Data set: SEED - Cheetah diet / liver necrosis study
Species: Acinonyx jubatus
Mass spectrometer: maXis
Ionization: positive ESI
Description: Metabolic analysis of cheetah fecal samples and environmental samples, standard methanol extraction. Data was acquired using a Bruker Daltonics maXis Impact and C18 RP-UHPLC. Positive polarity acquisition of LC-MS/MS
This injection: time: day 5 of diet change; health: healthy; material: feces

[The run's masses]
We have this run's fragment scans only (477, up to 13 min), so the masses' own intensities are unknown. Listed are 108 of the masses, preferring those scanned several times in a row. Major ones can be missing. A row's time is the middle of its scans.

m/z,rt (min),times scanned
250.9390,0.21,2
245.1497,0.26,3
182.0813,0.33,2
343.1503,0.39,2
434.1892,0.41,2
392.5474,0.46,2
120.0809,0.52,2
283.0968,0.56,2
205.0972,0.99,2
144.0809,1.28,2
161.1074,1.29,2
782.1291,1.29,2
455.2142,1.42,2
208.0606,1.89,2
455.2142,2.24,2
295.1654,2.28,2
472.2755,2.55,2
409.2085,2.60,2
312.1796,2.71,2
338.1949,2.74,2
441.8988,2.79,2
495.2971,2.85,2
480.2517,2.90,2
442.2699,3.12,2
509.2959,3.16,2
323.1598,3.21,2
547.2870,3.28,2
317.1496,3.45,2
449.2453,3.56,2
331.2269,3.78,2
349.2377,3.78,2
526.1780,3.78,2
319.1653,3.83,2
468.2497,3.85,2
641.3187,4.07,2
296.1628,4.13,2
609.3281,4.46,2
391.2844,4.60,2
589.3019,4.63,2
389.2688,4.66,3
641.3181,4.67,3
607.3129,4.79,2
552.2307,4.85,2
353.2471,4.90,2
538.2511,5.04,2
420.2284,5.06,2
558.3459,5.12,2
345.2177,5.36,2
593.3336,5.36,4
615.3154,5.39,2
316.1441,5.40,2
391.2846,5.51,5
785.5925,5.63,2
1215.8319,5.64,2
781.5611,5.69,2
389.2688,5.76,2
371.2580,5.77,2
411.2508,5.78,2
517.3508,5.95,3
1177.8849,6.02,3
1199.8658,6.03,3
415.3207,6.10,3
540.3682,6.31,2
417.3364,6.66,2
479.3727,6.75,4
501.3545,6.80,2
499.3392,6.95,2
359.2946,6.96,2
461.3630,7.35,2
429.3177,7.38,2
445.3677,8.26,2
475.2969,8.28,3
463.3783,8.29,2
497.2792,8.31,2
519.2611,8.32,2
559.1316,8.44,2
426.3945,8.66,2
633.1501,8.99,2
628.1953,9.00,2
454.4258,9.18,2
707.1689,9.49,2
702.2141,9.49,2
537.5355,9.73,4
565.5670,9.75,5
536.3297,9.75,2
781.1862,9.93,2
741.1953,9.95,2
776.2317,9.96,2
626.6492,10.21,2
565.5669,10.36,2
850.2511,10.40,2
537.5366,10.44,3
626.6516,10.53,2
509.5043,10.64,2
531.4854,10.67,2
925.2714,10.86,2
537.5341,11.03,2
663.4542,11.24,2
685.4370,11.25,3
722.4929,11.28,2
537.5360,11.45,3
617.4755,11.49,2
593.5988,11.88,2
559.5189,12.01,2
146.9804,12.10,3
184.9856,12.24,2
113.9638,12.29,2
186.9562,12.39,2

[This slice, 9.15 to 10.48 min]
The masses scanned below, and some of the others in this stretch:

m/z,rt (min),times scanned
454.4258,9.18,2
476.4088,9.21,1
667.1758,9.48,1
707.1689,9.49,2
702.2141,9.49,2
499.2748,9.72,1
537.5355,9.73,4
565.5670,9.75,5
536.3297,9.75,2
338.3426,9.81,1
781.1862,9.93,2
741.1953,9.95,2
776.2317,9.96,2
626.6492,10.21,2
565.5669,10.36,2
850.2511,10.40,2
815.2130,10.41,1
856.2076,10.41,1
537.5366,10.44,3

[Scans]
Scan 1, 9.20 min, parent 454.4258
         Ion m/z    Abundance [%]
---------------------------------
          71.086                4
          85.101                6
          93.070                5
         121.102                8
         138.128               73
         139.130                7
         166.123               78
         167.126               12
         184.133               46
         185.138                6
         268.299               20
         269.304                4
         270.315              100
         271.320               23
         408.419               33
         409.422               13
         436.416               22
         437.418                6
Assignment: [M+H]+ of C28H55NO3; a weak lead is 10-(octadecylamino)-10-oxodecanoic acid, CCCCCCCCCCCCCCCCCCNC(=O)CCCCCCCCC(=O)O or something close to it. Confidence 0.69.
Peak assignments: m/z 85.101 C6H13+ | m/z 93.070 C7H9+ | m/z 121.102 C9H13+ | m/z 138.128 C9H16N+ | m/z 166.123 C10H16NO+ | m/z 184.133 C10H18NO2+ | m/z 268.299 C18H38N+ | m/z 270.315 C18H40N+ | m/z 408.419 C27H54NO+ | m/z 436.416 C28H54NO2+

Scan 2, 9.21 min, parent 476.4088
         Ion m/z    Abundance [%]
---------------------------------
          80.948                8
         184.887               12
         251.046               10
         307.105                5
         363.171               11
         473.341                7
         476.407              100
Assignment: Appears at about the same time as scan 1, and the two masses fit one molecule, C28H55NO3, as [M+H]+ there and [M+Na]+ here. The ion is then C28H55NNaO3+.

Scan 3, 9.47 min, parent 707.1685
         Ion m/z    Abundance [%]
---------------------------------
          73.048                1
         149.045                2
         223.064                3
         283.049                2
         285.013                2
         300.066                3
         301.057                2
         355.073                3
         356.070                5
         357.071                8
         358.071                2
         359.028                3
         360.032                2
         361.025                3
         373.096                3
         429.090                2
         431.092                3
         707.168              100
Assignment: Reads as siloxane background ion. A better scan would help confirm this. Confidence 0.93.

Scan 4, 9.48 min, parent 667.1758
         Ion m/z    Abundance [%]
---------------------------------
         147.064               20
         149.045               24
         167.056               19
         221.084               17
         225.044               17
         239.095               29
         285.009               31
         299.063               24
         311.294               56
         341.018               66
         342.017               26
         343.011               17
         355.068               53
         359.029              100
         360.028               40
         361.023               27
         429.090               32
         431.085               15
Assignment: Reads as siloxane background ion. Confidence 0.95.

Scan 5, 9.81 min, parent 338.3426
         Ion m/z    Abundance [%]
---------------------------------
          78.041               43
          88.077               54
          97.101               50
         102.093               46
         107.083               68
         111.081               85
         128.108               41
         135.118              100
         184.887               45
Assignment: Composition C22H44NO+; not identified further. A better scan would help confirm this.

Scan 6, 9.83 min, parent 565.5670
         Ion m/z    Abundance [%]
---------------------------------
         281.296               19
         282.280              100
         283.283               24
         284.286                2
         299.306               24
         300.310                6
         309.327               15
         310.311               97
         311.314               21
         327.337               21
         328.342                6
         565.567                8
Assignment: Likely N-[2-(hexadecanoylamino)ethyl]octadecanamide, CCCCCCCCCCCCCCCCCC(=O)NCCNC(=O)CCCCCCCCCCCCCCC or a close isomer (C36H72N2O2, [M+H]+). Confidence 0.73.
Peak assignments: m/z 281.296 C18H37N2+ | m/z 282.280 C18H36NO+ | m/z 299.306 C18H39N2O+ | m/z 309.327 C20H41N2+ | m/z 310.311 C20H40NO+ | m/z 327.337 C20H43N2O+ | m/z 565.567 C36H73N2O2+ (precursor)

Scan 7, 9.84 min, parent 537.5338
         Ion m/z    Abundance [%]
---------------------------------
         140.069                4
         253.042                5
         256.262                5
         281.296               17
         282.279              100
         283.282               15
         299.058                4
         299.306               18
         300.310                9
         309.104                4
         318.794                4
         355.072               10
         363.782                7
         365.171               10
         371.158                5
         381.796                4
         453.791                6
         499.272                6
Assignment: [M+H]+ of C34H68N2O2; a weak lead is N-[2-(hexadecanoylamino)ethyl]hexadecanamide, CCCCCCCCCCCCCCCC(=O)NCCNC(=O)CCCCCCCCCCCCCCC or something close to it. A better scan would help confirm this. Confidence 0.54.
Peak assignments: m/z 281.296 C18H37N2+ | m/z 282.279 C18H36NO+ | m/z 299.306 C18H39N2O+

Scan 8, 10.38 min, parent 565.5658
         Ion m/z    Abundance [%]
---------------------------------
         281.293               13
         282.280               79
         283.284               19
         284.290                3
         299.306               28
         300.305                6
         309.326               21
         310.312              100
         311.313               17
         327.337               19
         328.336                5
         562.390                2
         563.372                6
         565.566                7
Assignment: Likely N-[2-(hexadecanoylamino)ethyl]octadecanamide, CCCCCCCCCCCCCCCCCC(=O)NCCNC(=O)CCCCCCCCCCCCCCC or a close isomer (C36H72N2O2, [M+H]+). Confidence 0.73.
Peak assignments: m/z 282.280 C18H36NO+ | m/z 299.306 C18H39N2O+ | m/z 309.326 C20H41N2+ | m/z 310.312 C20H40NO+ | m/z 327.337 C20H43N2O+ | m/z 565.566 C36H73N2O2+ (precursor)

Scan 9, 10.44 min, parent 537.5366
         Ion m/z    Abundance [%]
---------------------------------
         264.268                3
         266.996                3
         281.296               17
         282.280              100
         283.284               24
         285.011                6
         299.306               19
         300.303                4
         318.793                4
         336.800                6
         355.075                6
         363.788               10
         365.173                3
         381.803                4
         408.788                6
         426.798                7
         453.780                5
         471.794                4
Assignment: [M+H]+ of C34H68N2O2; a weak lead is N-[2-(hexadecanoylamino)ethyl]hexadecanamide, CCCCCCCCCCCCCCCC(=O)NCCNC(=O)CCCCCCCCCCCCCCC or something close to it. Confidence 0.65.
Peak assignments: m/z 281.296 C18H37N2+ | m/z 282.280 C18H36NO+ | m/z 299.306 C18H39N2O+

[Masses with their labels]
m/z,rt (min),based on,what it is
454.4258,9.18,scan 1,"tentatively 10-(octadecylamino)-10-oxodecanoic acid or an isomer, C28H55NO3 [M+H]+, usually a lab contaminant"
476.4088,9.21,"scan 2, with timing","probably [M+Na]+ of the molecule that gives 454.4258 (tentatively 10-(octadecylamino)-10-oxodecanoic acid or an isomer), usually a lab contaminant"
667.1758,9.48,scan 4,probably a siloxane background ion
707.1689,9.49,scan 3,probably a siloxane background ion
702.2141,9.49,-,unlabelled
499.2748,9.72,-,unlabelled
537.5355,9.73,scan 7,"tentatively N-[2-(hexadecanoylamino)ethyl]hexadecanamide or an isomer, C34H68N2O2 [M+H]+, usually a lab contaminant"
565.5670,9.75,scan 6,"likely N-[2-(hexadecanoylamino)ethyl]octadecanamide or an isomer, C36H72N2O2 [M+H]+, usually a lab contaminant"
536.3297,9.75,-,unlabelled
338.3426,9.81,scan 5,probably C22H44NO+
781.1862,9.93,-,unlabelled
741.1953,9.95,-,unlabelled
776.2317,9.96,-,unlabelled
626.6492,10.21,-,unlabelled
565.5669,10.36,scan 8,"likely N-[2-(hexadecanoylamino)ethyl]octadecanamide or an isomer, C36H72N2O2 [M+H]+, usually a lab contaminant"
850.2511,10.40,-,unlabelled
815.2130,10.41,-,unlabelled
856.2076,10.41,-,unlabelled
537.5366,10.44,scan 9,"tentatively N-[2-(hexadecanoylamino)ethyl]hexadecanamide or an isomer, C34H68N2O2 [M+H]+, usually a lab contaminant"

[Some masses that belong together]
- At 9.18 min, 2 masses probably come from one molecule, tentatively 10-(octadecylamino)-10-oxodecanoic acid or an isomer (C28H55NO3), usually a lab contaminant: 454.4258 [M+H]+ and 476.4088 [M+Na]+.